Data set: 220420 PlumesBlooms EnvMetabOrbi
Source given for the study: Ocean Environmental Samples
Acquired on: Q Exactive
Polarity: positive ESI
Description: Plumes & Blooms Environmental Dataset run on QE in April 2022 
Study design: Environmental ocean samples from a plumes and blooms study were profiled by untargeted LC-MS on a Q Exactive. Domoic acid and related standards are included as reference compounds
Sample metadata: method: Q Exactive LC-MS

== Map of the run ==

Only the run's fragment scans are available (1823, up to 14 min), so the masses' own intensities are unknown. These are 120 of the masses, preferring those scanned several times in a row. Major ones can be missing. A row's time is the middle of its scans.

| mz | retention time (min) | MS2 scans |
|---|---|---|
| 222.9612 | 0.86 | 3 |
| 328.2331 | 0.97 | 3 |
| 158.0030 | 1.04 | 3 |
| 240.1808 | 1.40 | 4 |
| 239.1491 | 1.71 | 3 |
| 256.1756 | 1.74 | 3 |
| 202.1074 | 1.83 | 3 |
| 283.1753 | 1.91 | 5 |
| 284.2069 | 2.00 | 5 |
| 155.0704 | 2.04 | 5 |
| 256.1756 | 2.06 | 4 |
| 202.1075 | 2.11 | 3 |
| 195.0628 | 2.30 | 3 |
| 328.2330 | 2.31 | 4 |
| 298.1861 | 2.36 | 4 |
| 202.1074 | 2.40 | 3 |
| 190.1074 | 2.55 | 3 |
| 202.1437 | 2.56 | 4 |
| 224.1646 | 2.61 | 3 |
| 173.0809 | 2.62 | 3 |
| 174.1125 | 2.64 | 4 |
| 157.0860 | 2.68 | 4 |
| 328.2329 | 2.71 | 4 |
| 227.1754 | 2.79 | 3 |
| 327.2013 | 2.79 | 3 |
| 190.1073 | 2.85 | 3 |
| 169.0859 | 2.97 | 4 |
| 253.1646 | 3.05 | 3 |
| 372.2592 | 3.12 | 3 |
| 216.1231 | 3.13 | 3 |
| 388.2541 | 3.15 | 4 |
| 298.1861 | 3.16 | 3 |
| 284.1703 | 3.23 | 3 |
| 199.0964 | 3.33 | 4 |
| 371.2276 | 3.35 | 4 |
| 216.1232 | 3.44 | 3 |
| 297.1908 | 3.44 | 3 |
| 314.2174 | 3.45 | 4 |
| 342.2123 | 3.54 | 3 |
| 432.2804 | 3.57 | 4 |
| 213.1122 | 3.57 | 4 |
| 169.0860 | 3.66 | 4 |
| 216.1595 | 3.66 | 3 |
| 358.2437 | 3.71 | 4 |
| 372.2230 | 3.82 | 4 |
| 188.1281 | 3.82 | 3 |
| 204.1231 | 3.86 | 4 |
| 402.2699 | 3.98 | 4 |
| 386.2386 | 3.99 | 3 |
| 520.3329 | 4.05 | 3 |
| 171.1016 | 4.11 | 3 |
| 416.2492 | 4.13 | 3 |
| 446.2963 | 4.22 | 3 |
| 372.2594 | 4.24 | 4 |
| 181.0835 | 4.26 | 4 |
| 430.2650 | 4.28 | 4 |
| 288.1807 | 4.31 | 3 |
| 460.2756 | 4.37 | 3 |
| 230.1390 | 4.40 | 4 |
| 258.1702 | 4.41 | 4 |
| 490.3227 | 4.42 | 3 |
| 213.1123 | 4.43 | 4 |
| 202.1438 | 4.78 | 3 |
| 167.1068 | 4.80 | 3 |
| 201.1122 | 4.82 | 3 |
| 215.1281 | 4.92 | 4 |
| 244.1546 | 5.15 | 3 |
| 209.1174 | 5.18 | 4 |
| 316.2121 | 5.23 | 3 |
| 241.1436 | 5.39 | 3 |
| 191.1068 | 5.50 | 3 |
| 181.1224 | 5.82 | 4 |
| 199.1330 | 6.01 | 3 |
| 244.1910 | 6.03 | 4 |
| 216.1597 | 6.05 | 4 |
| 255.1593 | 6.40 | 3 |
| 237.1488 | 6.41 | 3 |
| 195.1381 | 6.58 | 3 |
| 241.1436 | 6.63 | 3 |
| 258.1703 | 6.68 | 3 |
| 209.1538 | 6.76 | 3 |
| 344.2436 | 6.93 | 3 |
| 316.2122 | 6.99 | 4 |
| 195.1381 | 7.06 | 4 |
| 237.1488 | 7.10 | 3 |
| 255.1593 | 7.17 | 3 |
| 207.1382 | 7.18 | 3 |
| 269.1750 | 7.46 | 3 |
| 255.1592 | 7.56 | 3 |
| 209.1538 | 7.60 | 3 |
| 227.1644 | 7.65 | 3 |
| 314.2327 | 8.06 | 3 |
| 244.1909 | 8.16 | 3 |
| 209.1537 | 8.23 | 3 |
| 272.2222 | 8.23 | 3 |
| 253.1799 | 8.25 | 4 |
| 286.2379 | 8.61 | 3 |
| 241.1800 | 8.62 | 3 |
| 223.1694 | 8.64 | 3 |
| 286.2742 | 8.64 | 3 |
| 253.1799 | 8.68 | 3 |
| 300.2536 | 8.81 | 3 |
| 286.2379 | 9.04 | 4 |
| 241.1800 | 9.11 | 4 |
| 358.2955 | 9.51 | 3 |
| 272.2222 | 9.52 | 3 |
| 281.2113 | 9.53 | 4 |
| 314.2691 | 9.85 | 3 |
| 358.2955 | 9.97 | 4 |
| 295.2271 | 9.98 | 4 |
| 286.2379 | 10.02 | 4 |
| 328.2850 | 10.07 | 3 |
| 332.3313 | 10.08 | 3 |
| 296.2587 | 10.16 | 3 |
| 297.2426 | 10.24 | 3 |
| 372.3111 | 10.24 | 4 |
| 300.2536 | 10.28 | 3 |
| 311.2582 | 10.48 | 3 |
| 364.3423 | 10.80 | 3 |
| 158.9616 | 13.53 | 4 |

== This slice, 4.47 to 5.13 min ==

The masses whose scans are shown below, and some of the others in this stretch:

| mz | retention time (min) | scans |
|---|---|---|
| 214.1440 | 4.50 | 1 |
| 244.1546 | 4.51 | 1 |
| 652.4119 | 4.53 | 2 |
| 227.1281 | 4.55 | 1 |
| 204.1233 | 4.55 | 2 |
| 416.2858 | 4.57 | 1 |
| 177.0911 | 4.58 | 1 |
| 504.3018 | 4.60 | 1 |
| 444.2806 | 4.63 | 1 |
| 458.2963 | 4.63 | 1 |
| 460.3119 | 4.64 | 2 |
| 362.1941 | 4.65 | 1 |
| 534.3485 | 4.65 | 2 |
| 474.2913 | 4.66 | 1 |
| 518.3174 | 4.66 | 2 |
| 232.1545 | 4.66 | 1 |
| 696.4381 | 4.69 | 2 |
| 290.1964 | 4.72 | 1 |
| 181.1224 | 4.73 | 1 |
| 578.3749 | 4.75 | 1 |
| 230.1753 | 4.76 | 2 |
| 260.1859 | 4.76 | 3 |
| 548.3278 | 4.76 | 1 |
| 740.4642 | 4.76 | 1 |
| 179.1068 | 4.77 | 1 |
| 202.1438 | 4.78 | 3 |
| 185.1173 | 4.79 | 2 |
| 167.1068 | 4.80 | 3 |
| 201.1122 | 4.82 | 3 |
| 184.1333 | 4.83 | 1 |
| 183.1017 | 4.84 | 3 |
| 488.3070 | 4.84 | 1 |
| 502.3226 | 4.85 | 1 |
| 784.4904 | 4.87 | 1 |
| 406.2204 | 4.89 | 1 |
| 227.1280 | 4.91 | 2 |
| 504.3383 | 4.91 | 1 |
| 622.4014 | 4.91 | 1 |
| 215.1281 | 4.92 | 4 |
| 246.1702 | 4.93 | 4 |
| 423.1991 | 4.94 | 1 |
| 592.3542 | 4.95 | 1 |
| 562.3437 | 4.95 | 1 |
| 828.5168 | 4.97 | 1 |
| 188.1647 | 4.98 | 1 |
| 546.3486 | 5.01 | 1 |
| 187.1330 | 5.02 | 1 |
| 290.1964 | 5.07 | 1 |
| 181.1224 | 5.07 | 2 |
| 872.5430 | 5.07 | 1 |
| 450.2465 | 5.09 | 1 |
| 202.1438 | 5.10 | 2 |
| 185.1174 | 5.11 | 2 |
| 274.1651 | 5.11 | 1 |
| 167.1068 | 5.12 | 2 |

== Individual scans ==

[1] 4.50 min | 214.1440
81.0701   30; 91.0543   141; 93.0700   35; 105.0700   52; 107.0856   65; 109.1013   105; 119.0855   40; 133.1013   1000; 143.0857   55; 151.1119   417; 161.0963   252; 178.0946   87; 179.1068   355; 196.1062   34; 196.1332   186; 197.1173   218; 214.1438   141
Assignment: Ion formula C11H20NO3+; adduct and structure open. Confidence 1.00.
Annotated peaks:
  214.1438 = C11H20NO3+ (precursor)
  197.1173 = C11H17O3+ (NH3 lost)
  196.1332 = C11H18NO2+ (H2O lost)
  179.1068 = C11H15O2+ (H2O + NH3 lost)
  161.0963 = C11H13O+ (2 H2O + NH3 lost)
  151.1119 = C10H15O+ (CH5NO2 lost)
  143.0857 = C11H11+
  119.0855 = C9H11+
  109.1013 = C8H13+
  107.0856 = C8H11+
  105.0700 = C8H9+
  91.0543 = C7H7+

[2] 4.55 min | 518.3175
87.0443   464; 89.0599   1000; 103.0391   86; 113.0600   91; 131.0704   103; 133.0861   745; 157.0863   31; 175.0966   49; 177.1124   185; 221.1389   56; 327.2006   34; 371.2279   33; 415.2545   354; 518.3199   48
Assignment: Likely formula C22H44O12 ([M+NH4]+, ion C22H48NO12+). Confidence 0.85.
Annotated peaks:
  518.3199 = C22H48NO12+ (precursor)
  415.2545 = C18H39O10+
  221.1389 = C10H21O5+
  177.1124 = C8H17O4+
  175.0966 = C8H15O4+
  131.0704 = C6H11O3+
  113.0600 = C6H9O2+
  103.0391 = C4H7O3+
  89.0599 = C4H9O2+
  87.0443 = C4H7O2+
Chance of each structure:
  0.23 COC(=O)CCOCCOCCOCCOCCOCCOCCOCCOCCOCCO as [M+NH4]+
  0.22 NOCCOCCOCCOCCOCCOCCOCCOCCOCCOCCOCCO as [M+H]+
  0.55 none of these

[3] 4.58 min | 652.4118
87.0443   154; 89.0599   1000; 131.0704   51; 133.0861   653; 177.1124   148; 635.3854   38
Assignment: C28H58O15, [M+NH4]+: HO-PEG14-OH or an isomer (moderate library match). OCCOCCOCCOCCOCCOCCOCCOCCOCCOCCOCCOCCOCCOCCO.
Annotated peaks:
  635.3854 = C28H59O15+ (NH3 lost)
  177.1124 = C8H17O4+
  131.0704 = C6H11O3+
  89.0599 = C4H9O2+
  87.0443 = C4H7O2+

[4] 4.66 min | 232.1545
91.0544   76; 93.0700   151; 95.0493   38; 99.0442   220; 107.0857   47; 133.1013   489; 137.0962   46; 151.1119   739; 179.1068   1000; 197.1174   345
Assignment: Likely formula C11H18O4 ([M+NH4]+, ion C11H22NO4+). Confidence 0.96.
Annotated peaks:
  197.1174 = C11H17O3+ (H2O + NH3 lost)
  179.1068 = C11H15O2+ (2 H2O + NH3 lost)
  151.1119 = C10H15O+
  137.0962 = C9H13O+
  107.0857 = C8H11+
  99.0442 = C5H7O2+
  93.0700 = C7H9+
  91.0544 = C7H7+

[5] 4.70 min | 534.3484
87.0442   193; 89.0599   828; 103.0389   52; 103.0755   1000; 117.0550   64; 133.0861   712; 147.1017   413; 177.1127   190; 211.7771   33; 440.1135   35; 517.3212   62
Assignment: Likely COCCOCCOCCOCCOCCOCCOCCOCCOCCOCCOCCO (C23H48O12, [M+NH4]+). Confidence 0.77. Class: Organooxygen compounds.
Annotated peaks:
  517.3212 = C23H49O12+ (NH3 lost)
  177.1127 = C8H17O4+
  147.1017 = C7H15O3+ (*CCOCCOCCOC)
  117.0550 = C5H9O3+
  103.0755 = C5H11O2+ (*CCOCCOC)
  103.0389 = C4H7O3+
  89.0599 = C4H9O2+
  87.0442 = C4H7O2+
Chance of each structure for C23H48O12 [M+NH4]+:
  0.77 COCCOCCOCCOCCOCCOCCOCCOCCOCCOCCOCCO
  0.23 none of these

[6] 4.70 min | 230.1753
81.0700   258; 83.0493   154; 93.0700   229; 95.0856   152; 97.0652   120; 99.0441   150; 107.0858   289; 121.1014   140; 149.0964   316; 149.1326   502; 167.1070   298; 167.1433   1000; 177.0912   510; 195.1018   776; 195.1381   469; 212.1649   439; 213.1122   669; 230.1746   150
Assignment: Ion formula C12H24NO3+; adduct and structure open. Confidence 0.98.
Annotated peaks:
  230.1746 = C12H24NO3+ (precursor)
  212.1649 = C12H22NO2+ (H2O lost)
  195.1381 = C12H19O2+ (H2O + NH3 lost)
  167.1433 = C11H19O+ (CH5NO2 lost)
  167.1070 = C10H15O2+
  149.1326 = C11H17+
  149.0964 = C10H13O+
  107.0858 = C8H11+
  99.0441 = C5H7O2+
  97.0652 = C6H9O+
  95.0856 = C7H11+
  93.0700 = C7H9+
  83.0493 = C5H7O+
  81.0700 = C6H9+

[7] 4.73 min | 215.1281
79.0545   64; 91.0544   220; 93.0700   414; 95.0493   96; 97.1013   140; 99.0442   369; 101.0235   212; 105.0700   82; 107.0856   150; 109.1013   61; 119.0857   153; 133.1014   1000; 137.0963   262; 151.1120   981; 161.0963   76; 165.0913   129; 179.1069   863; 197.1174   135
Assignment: Tentatively the lipid FA 11:2;O2 (C11H18O4, [M+H]+). Confidence 0.59.
Annotated peaks:
  197.1174 = C11H17O3+ (H2O lost)
  179.1069 = C11H15O2+ (2 H2O lost)
  165.0913 = C10H13O2+
  161.0963 = C11H13O+ (3 H2O lost)
  151.1120 = C10H15O+ (CH2O2 + H2O lost)
  137.0963 = C9H13O+ (C2H6O3 lost)
  119.0857 = C9H11+
  109.1013 = C8H13+
  107.0856 = C8H11+
  105.0700 = C8H9+
  101.0235 = C4H5O3+
  99.0442 = C5H7O2+
  97.1013 = C7H13+
  95.0493 = C6H7O+
  93.0700 = C7H9+
  91.0544 = C7H7+
  79.0545 = C6H7+

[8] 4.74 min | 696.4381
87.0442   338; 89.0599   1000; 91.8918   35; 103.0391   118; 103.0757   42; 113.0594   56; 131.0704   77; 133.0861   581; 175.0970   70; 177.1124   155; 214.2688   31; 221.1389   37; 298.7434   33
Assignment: Likely HO-PEG15-OH, OCCOCCOCCOCCOCCOCCOCCOCCOCCOCCOCCOCCOCCOCCOCCO (C30H62O16, [M+NH4]+). Confidence 0.88. Class: Organooxygen compounds.
Annotated peaks:
  177.1124 = C8H17O4+ (*CCOCCOCCOCCO)
  175.0970 = C8H15O4+
  131.0704 = C6H11O3+
  113.0594 = C6H9O2+
  103.0757 = C5H11O2+
  103.0391 = C4H7O3+
  89.0599 = C4H9O2+ (*CCOCCO)
  87.0442 = C4H7O2+
Chance of each structure for C30H62O16 [M+NH4]+:
  0.88 HO-PEG15-OH, OCCOCCOCCOCCOCCOCCOCCOCCOCCOCCOCCOCCOCCOCCOCCO
  0.12 none of these

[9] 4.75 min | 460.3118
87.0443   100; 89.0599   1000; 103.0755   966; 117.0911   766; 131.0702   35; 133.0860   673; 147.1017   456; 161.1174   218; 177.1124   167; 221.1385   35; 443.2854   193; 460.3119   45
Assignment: Tentatively COCCOCCOCCOCCOCCOCCOCCOCCOCCOC (C20H42O10, [M+NH4]+). Confidence 0.68. Class: Organooxygen compounds.
Annotated peaks:
  460.3119 = C20H46NO10+ (precursor)
  443.2854 = C20H43O10+ (NH3 lost)
  177.1124 = C8H17O4+
  161.1174 = C8H17O3+
  147.1017 = C7H15O3+
  117.0911 = C6H13O2+
  103.0755 = C5H11O2+
  89.0599 = C4H9O2+
  87.0443 = C4H7O2+
Chance of each structure for C20H42O10 [M+NH4]+:
  0.68 COCCOCCOCCOCCOCCOCCOCCOCCOCCOC
  0.32 none of these

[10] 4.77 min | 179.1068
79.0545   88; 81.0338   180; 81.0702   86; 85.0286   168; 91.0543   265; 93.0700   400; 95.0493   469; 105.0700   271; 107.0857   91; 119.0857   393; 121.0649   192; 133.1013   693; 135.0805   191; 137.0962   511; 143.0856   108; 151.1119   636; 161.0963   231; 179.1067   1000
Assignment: Ion formula C11H15O2+; adduct and structure open. May be an in-source fragment. Confidence 1.00.
Annotated peaks:
  179.1067 = C11H15O2+ (precursor)
  161.0963 = C11H13O+ (H2O lost)
  151.1119 = C10H15O+ (CO lost)
  143.0856 = C11H11+ (2 H2O lost)
  137.0962 = C9H13O+ (C2H2O lost)
  135.0805 = C9H11O+ (C2H4O lost)
  121.0649 = C8H9O+ (C3H6O lost)
  119.0857 = C9H11+ (C2H4O2 lost)
  107.0857 = C8H11+ (C3H4O2 lost)
  105.0700 = C8H9+ (C3H6O2 lost)
  95.0493 = C6H7O+ (C5H8O lost)
  93.0700 = C7H9+ (C4H6O2 lost)
  91.0543 = C7H7+ (C4H8O2 lost)
  85.0286 = C4H5O2+ (C7H10 lost)
  81.0702 = C6H9+ (C5H6O2 lost)
  81.0338 = C5H5O+ (C6H10O lost)
  79.0545 = C6H7+

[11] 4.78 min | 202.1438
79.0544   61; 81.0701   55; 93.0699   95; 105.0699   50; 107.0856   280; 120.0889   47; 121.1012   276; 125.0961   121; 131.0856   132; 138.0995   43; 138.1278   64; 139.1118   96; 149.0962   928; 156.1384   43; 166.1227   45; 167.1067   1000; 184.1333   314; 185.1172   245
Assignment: Ion formula C10H20NO3+; adduct and structure open. Confidence 1.00. Class: Lactones.
Annotated peaks:
  185.1172 = C10H17O3+ (NH3 lost)
  184.1333 = C10H18NO2+ (H2O lost)
  167.1067 = C10H15O2+ (H2O + NH3 lost)
  166.1227 = C10H16NO+ (2 H2O lost)
  156.1384 = C9H18NO+ (CH2O2 lost)
  149.0962 = C10H13O+ (2 H2O + NH3 lost)
  139.1118 = C9H15O+ (CH5NO2 lost)
  131.0856 = C10H11+
  125.0961 = C8H13O+ (C2H7NO2 lost)
  107.0856 = C8H11+
  105.0699 = C8H9+
  93.0699 = C7H9+
  81.0701 = C6H9+
  79.0544 = C6H7+

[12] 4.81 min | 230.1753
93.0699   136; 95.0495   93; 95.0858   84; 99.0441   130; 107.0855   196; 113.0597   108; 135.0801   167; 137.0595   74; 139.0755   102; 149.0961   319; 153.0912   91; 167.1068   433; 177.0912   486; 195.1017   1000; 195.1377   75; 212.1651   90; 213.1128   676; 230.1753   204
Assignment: Likely formula C12H20O3 ([M+NH4]+, ion C12H24NO3+). Much of the strong signal is not assigned to this ion.

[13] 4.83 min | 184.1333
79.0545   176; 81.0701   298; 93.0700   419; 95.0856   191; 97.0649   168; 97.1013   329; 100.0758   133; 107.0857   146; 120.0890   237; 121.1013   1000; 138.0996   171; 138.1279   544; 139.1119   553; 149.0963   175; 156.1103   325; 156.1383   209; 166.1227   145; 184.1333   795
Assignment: Ion formula C10H18NO2+; adduct and structure open. Confidence 1.00.
Annotated peaks:
  184.1333 = C10H18NO2+ (precursor)
  166.1227 = C10H16NO+ (H2O lost)
  156.1383 = C9H18NO+ (CO lost)
  149.0963 = C10H13O+ (H2O + NH3 lost)
  139.1119 = C9H15O+ (CH3NO lost)
  138.1279 = C9H16N+ (CH2O2 lost)
  107.0857 = C8H11+ (C2H7NO2 lost)
  100.0758 = C5H10NO+ (C5H8O lost)
  97.1013 = C7H13+ (C3H5NO2 lost)
  97.0649 = C6H9O+ (C4H9NO lost)
  95.0856 = C7H11+ (C3H7NO2 lost)
  93.0700 = C7H9+ (C3H9NO2 lost)
  81.0701 = C6H9+
  79.0545 = C6H7+

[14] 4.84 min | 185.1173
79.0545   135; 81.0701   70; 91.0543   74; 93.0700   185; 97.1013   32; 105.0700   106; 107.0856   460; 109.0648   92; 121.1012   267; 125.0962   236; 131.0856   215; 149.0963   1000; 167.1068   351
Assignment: Ion formula C10H17O3+; adduct and structure open. Confidence 1.00.
Annotated peaks:
  167.1068 = C10H15O2+ (H2O lost)
  149.0963 = C10H13O+ (2 H2O lost)
  131.0856 = C10H11+ (3 H2O lost)
  125.0962 = C8H13O+ (C2H4O2 lost)
  109.0648 = C7H9O+ (C3H8O2 lost)
  107.0856 = C8H11+ (C2H6O3 lost)
  105.0700 = C8H9+
  93.0700 = C7H9+ (C3H8O3 lost)
  91.0543 = C7H7+
  81.0701 = C6H9+
  79.0545 = C6H7+

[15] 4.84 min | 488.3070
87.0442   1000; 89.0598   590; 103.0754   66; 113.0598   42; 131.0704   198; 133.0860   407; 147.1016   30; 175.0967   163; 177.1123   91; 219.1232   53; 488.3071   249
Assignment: Likely formula C21H42O11 ([M+NH4]+, ion C21H46NO11+). Confidence 0.97.
Annotated peaks:
  488.3071 = C21H46NO11+ (precursor)
  219.1232 = C10H19O5+
  177.1123 = C8H17O4+
  175.0967 = C8H15O4+
  131.0704 = C6H11O3+
  113.0598 = C6H9O2+
  103.0754 = C5H11O2+
  89.0598 = C4H9O2+
  87.0442 = C4H7O2+
Chance of each structure:
  0.12 OCCOCCOCCOCCOCCOCCOCCOCCOCCOCC1CO1 as [M+NH4]+
  0.09 COCCOCCOCCOCCOCCOCCOCCOCCOCCC(=O)OC as [M+NH4]+
  0.05 NCOCCOCCOCCOCCOCCOCCOCCOCCOCCOCCO as [M+H]+
  0.74 none of these

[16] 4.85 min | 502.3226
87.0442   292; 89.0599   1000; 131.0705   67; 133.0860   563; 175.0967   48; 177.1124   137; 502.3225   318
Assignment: Ion formula C22H48NO11+; adduct and structure open. Confidence 1.00.
Annotated peaks:
  502.3225 = C22H48NO11+ (precursor)
  177.1124 = C8H17O4+
  175.0967 = C8H15O4+
  131.0705 = C6H11O3+
  89.0599 = C4H9O2+
  87.0442 = C4H7O2+
Chance of each structure:
  0.14 NCCOCCOCCOCCOCCOCCOCCOCCOCCOCCOCCO as [M+H]+
  0.14 C=COCCOCCOCCOCCOCCOCCOCCOCCOCCOCCO as [M+NH4]+
  0.06 1,4,7,10,13,16,19,22,25,28,31-undecaoxacyclotritriacontane, C1COCCOCCOCCOCCOCCOCCOCCOCCOCCOCCO1 as [M+NH4]+
  0.03 CC(C)(C)OC(=O)COCCOCCOCCOCCOCCOCCOCCOCCO as [M+NH4]+
  0.63 none of these

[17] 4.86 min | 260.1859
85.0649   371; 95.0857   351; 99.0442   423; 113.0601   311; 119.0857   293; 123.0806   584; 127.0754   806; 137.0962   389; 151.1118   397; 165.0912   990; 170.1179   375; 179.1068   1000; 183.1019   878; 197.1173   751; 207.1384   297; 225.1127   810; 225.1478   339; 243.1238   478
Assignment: Ion formula C13H26NO4+; adduct and structure open. Confidence 0.98.
Annotated peaks:
  207.1384 = C13H19O2+ (2 H2O + NH3 lost)
  197.1173 = C11H17O3+
  183.1019 = C10H15O3+
  179.1068 = C11H15O2+
  170.1179 = C9H16NO2+ (C4H10O2 lost)
  165.0912 = C10H13O2+
  151.1118 = C10H15O+
  137.0962 = C9H13O+
  127.0754 = C7H11O2+
  123.0806 = C8H11O+
  119.0857 = C9H11+
  113.0601 = C6H9O2+
  99.0442 = C5H7O2+
  95.0857 = C7H11+
  85.0649 = C5H9O+

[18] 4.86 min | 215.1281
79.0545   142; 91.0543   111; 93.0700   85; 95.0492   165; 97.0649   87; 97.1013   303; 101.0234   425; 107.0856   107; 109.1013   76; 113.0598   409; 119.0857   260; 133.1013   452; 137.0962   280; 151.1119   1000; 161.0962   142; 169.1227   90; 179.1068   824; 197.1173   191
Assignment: Ion formula C11H19O4+; adduct and structure open. Confidence 1.00.
Annotated peaks:
  197.1173 = C11H17O3+ (H2O lost)
  179.1068 = C11H15O2+ (2 H2O lost)
  169.1227 = C10H17O2+ (CH2O2 lost)
  161.0962 = C11H13O+ (3 H2O lost)
  151.1119 = C10H15O+ (CH2O2 + H2O lost)
  137.0962 = C9H13O+ (C2H6O3 lost)
  119.0857 = C9H11+
  113.0598 = C6H9O2+
  109.1013 = C8H13+
  107.0856 = C8H11+
  101.0234 = C4H5O3+
  97.1013 = C7H13+
  97.0649 = C6H9O+
  95.0492 = C6H7O+
  93.0700 = C7H9+
  91.0543 = C7H7+
  79.0545 = C6H7+

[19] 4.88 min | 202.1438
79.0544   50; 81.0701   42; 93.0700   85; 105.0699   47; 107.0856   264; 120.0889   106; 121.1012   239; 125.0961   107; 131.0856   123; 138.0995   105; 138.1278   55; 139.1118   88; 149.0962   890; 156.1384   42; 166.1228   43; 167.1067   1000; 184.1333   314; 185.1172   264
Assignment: Ion formula C10H20NO3+; adduct and structure open. Confidence 1.00. Class: Lactones.
Annotated peaks:
  185.1172 = C10H17O3+ (NH3 lost)
  184.1333 = C10H18NO2+ (H2O lost)
  167.1067 = C10H15O2+ (H2O + NH3 lost)
  166.1228 = C10H16NO+ (2 H2O lost)
  156.1384 = C9H18NO+ (CH2O2 lost)
  149.0962 = C10H13O+ (2 H2O + NH3 lost)
  139.1118 = C9H15O+ (CH5NO2 lost)
  131.0856 = C10H11+
  125.0961 = C8H13O+ (C2H7NO2 lost)
  107.0856 = C8H11+
  105.0699 = C8H9+
  93.0700 = C7H9+
  81.0701 = C6H9+
  79.0544 = C6H7+

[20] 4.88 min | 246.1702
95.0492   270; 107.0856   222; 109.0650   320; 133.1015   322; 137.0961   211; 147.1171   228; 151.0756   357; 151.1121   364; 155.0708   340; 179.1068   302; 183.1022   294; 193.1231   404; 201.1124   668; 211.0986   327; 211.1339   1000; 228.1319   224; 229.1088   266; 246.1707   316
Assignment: Likely formula C12H20O4 ([M+NH4]+, ion C12H24NO4+). Confidence 0.94.
Annotated peaks:
  246.1707 = C12H24NO4+ (precursor)
  211.1339 = C12H19O3+ (H2O + NH3 lost)
  201.1124 = C10H17O4+ (C2H7N lost)
  193.1231 = C12H17O2+ (2 H2O + NH3 lost)
  183.1022 = C10H15O3+
  179.1068 = C11H15O2+
  151.1121 = C10H15O+
  151.0756 = C9H11O2+
  147.1171 = C11H15+
  137.0961 = C9H13O+
  109.0650 = C7H9O+
  107.0856 = C8H11+
  95.0492 = C6H7O+
Chance of each structure for C12H20O4 [M+NH4]+:
  0.20 3-(5,6-dihydroxyheptyl)-4-methyl-2H-furan-5-one, CC1=C(CCCCC(O)C(C)O)COC1=O
  0.80 none of these

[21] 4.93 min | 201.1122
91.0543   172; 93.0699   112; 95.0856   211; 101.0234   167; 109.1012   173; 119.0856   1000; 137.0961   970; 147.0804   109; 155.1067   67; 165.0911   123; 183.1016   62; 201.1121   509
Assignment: Ion formula C10H17O4+; adduct and structure open. Confidence 1.00.
Annotated peaks:
  201.1121 = C10H17O4+ (precursor)
  183.1016 = C10H15O3+ (H2O lost)
  165.0911 = C10H13O2+ (2 H2O lost)
  155.1067 = C9H15O2+ (CH2O2 lost)
  147.0804 = C10H11O+ (3 H2O lost)
  137.0961 = C9H13O+ (CH2O2 + H2O lost)
  119.0856 = C9H11+
  109.1012 = C8H13+ (C2H4O4 lost)
  101.0234 = C4H5O3+
  95.0856 = C7H11+
  93.0699 = C7H9+
  91.0543 = C7H7+

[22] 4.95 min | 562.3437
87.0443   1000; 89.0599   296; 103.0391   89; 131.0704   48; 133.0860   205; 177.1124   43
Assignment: Likely formula C24H48O13 ([M+NH4]+, ion C24H52NO13+). Confidence 1.00. Class: Organooxygen compounds.
Annotated peaks:
  177.1124 = C8H17O4+
  131.0704 = C6H11O3+
  103.0391 = C4H7O3+
  89.0599 = C4H9O2+
  87.0443 = C4H7O2+
Chance of each structure for C24H48O13 [M+NH4]+:
  0.22 CC(=O)OCCOCCOCCOCCOCCOCCOCCOCCOCCOCCOCCO (in silico)
  0.78 none of these

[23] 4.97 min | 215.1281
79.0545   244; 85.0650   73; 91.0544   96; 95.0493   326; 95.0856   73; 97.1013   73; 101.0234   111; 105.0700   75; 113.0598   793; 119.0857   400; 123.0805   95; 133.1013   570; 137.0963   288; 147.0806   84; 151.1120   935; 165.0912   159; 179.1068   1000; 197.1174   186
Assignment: Tentatively the lipid FA 11:2;O2 (C11H18O4, [M+H]+). Confidence 0.57.
Annotated peaks:
  197.1174 = C11H17O3+ (H2O lost)
  179.1068 = C11H15O2+ (2 H2O lost)
  165.0912 = C10H13O2+
  151.1120 = C10H15O+ (CH2O2 + H2O lost)
  147.0806 = C10H11O+
  137.0963 = C9H13O+ (C2H6O3 lost)
  123.0805 = C8H11O+ (C3H8O3 lost)
  119.0857 = C9H11+
  113.0598 = C6H9O2+
  105.0700 = C8H9+
  101.0234 = C4H5O3+
  97.1013 = C7H13+
  95.0856 = C7H11+
  95.0493 = C6H7O+
  91.0544 = C7H7+
  85.0650 = C5H9O+
  79.0545 = C6H7+

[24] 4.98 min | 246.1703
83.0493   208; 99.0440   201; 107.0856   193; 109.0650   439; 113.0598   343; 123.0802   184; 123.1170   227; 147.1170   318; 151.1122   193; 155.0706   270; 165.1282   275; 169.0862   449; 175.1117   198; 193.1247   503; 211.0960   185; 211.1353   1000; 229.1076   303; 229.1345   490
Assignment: Likely formula C12H20O4 ([M+NH4]+, ion C12H24NO4+). Confidence 0.95.
Annotated peaks:
  175.1117 = C12H15O+
  169.0862 = C9H13O3+
  165.1282 = C11H17O+
  151.1122 = C10H15O+
  147.1170 = C11H15+
  123.1170 = C9H15+
  123.0802 = C8H11O+
  113.0598 = C6H9O2+
  109.0650 = C7H9O+
  107.0856 = C8H11+
  99.0440 = C5H7O2+
  83.0493 = C5H7O+
Chance of each structure for C12H20O4 [M+NH4]+:
  0.20 3-(5,6-dihydroxyheptyl)-4-methyl-2H-furan-5-one, CC1=C(CCCCC(O)C(C)O)COC1=O
  0.80 none of these

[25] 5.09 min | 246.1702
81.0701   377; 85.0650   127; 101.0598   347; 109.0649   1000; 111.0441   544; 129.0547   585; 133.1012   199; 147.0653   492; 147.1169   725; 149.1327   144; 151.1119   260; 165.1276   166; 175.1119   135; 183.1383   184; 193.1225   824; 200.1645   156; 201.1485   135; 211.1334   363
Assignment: Ion formula C12H24NO4+; adduct and structure open. Confidence 0.99.
Annotated peaks:
  211.1334 = C12H19O3+ (H2O + NH3 lost)
  201.1485 = C11H21O3+ (CH3NO lost)
  200.1645 = C11H22NO2+ (CH2O2 lost)
  193.1225 = C12H17O2+ (2 H2O + NH3 lost)
  183.1383 = C11H19O2+ (CH5NO2 lost)
  175.1119 = C12H15O+
  165.1276 = C11H17O+
  151.1119 = C10H15O+
  149.1327 = C11H17+
  147.1169 = C11H15+
  147.0653 = C6H11O4+ (C6H13N lost)
  129.0547 = C6H9O3+
  111.0441 = C6H7O2+
  109.0649 = C7H9O+
  101.0598 = C5H9O2+
  85.0650 = C5H9O+
  81.0701 = C6H9+

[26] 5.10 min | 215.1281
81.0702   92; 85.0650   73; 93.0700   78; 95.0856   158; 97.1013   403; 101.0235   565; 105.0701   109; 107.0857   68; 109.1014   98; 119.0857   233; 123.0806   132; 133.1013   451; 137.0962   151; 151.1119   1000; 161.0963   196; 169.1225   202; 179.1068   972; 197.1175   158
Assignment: Tentatively the lipid FA 11:2;O2 (C11H18O4, [M+H]+). Confidence 0.58.
Annotated peaks:
  197.1175 = C11H17O3+ (H2O lost)
  179.1068 = C11H15O2+ (2 H2O lost)
  169.1225 = C10H17O2+ (CH2O2 lost)
  161.0963 = C11H13O+ (3 H2O lost)
  151.1119 = C10H15O+ (CH2O2 + H2O lost)
  137.0962 = C9H13O+ (C2H6O3 lost)
  123.0806 = C8H11O+ (C3H8O3 lost)
  119.0857 = C9H11+
  109.1014 = C8H13+
  107.0857 = C8H11+
  105.0701 = C8H9+
  101.0235 = C4H5O3+
  97.1013 = C7H13+
  95.0856 = C7H11+
  93.0700 = C7H9+
  85.0650 = C5H9O+
  81.0702 = C6H9+

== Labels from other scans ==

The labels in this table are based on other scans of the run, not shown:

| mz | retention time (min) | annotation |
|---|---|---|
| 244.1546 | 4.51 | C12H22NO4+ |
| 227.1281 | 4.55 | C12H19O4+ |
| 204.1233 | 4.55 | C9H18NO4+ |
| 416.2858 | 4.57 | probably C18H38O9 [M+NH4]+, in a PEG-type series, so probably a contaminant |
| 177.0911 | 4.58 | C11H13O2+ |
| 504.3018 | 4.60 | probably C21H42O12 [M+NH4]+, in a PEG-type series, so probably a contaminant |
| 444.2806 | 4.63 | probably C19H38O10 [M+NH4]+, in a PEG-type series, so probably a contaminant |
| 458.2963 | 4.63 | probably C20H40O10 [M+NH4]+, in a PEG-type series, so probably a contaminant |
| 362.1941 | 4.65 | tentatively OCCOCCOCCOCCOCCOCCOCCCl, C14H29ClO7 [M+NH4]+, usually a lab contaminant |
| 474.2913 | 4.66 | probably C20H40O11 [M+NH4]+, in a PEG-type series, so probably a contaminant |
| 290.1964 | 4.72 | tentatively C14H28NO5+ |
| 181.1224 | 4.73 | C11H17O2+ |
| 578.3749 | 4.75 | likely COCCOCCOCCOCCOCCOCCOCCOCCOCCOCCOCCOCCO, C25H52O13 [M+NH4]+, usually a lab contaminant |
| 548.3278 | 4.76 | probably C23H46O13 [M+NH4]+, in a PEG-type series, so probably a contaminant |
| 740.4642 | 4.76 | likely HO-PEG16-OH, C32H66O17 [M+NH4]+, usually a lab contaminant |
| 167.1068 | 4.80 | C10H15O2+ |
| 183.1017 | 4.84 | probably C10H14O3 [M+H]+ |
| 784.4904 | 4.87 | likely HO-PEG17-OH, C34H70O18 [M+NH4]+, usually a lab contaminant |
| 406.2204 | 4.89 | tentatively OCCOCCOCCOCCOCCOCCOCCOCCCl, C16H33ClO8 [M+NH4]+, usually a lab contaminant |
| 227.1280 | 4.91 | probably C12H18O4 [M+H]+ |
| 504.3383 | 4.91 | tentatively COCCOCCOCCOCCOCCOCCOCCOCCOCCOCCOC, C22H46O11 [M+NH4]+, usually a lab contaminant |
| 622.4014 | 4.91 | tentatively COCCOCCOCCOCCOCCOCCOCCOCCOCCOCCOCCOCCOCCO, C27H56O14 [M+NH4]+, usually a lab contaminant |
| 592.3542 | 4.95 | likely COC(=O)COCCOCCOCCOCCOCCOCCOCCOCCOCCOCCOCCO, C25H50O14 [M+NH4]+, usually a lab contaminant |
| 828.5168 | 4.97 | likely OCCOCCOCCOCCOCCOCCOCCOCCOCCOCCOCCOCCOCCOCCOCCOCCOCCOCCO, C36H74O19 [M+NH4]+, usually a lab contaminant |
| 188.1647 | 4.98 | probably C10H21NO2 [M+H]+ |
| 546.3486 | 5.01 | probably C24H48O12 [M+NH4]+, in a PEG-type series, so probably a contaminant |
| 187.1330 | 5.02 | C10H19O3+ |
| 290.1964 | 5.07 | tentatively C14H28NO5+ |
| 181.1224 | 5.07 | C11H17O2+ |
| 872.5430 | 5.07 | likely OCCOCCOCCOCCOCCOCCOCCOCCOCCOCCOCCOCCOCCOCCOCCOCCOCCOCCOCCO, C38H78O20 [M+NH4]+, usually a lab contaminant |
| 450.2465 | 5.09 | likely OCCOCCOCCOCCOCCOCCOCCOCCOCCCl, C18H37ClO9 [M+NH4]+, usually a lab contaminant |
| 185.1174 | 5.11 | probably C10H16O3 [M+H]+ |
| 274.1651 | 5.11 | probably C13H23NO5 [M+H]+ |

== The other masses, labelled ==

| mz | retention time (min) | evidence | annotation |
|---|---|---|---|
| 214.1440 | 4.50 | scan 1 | C11H20NO3+ |
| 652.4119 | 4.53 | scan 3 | tentatively HO-PEG14-OH or an isomer, C28H58O15 [M+NH4]+, usually a lab contaminant |
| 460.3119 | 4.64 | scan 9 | tentatively COCCOCCOCCOCCOCCOCCOCCOCCOCCOC, C20H42O10 [M+NH4]+, usually a lab contaminant |
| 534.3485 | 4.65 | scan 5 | likely COCCOCCOCCOCCOCCOCCOCCOCCOCCOCCOCCO, C23H48O12 [M+NH4]+, usually a lab contaminant |
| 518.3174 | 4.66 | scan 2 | probably C22H44O12 [M+NH4]+, in a PEG-type series, so probably a contaminant |
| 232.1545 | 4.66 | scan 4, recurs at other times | probably C11H18O4 [M+NH4]+ (perhaps background, or a peak's tail) |
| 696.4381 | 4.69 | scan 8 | likely HO-PEG15-OH, C30H62O16 [M+NH4]+, usually a lab contaminant |
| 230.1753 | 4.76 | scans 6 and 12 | probably C12H20O3 [M+NH4]+ (the spectrum may be mixed) |
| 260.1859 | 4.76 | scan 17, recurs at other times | C13H26NO4+ (perhaps background, or a peak's tail) |
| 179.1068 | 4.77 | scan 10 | C11H15O2+ |
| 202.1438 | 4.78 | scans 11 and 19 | C10H20NO3+ |
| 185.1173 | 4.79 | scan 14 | C10H17O3+ |
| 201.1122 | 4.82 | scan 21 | C10H17O4+ |
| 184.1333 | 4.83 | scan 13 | C10H18NO2+ |
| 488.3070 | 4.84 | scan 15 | probably C21H42O11 [M+NH4]+, in a PEG-type series, so probably a contaminant |
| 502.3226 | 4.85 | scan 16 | C22H48NO11+, in a PEG-type series, so probably a contaminant |
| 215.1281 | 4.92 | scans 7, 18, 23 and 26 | tentatively FA 11:2;O2, C11H18O4 [M+H]+ |
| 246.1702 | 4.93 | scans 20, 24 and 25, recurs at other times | probably C12H20O4 [M+NH4]+ (perhaps background, or a peak's tail) |
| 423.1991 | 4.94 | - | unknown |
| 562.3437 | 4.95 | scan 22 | probably C24H48O13 [M+NH4]+, in a PEG-type series, so probably a contaminant |
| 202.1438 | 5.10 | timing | probably [M+NH4]+ of the molecule that gives 185.1174 (C10H16O3) |
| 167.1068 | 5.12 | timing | probably [M+H-H2O]+ of the molecule that gives 185.1174 (C10H16O3) |

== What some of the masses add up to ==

- At 5.11 min, 3 masses probably come from one molecule, C10H16O3: 185.1174 [M+H]+, 202.1438 [M+NH4]+ and 167.1068 [M+H-H2O]+.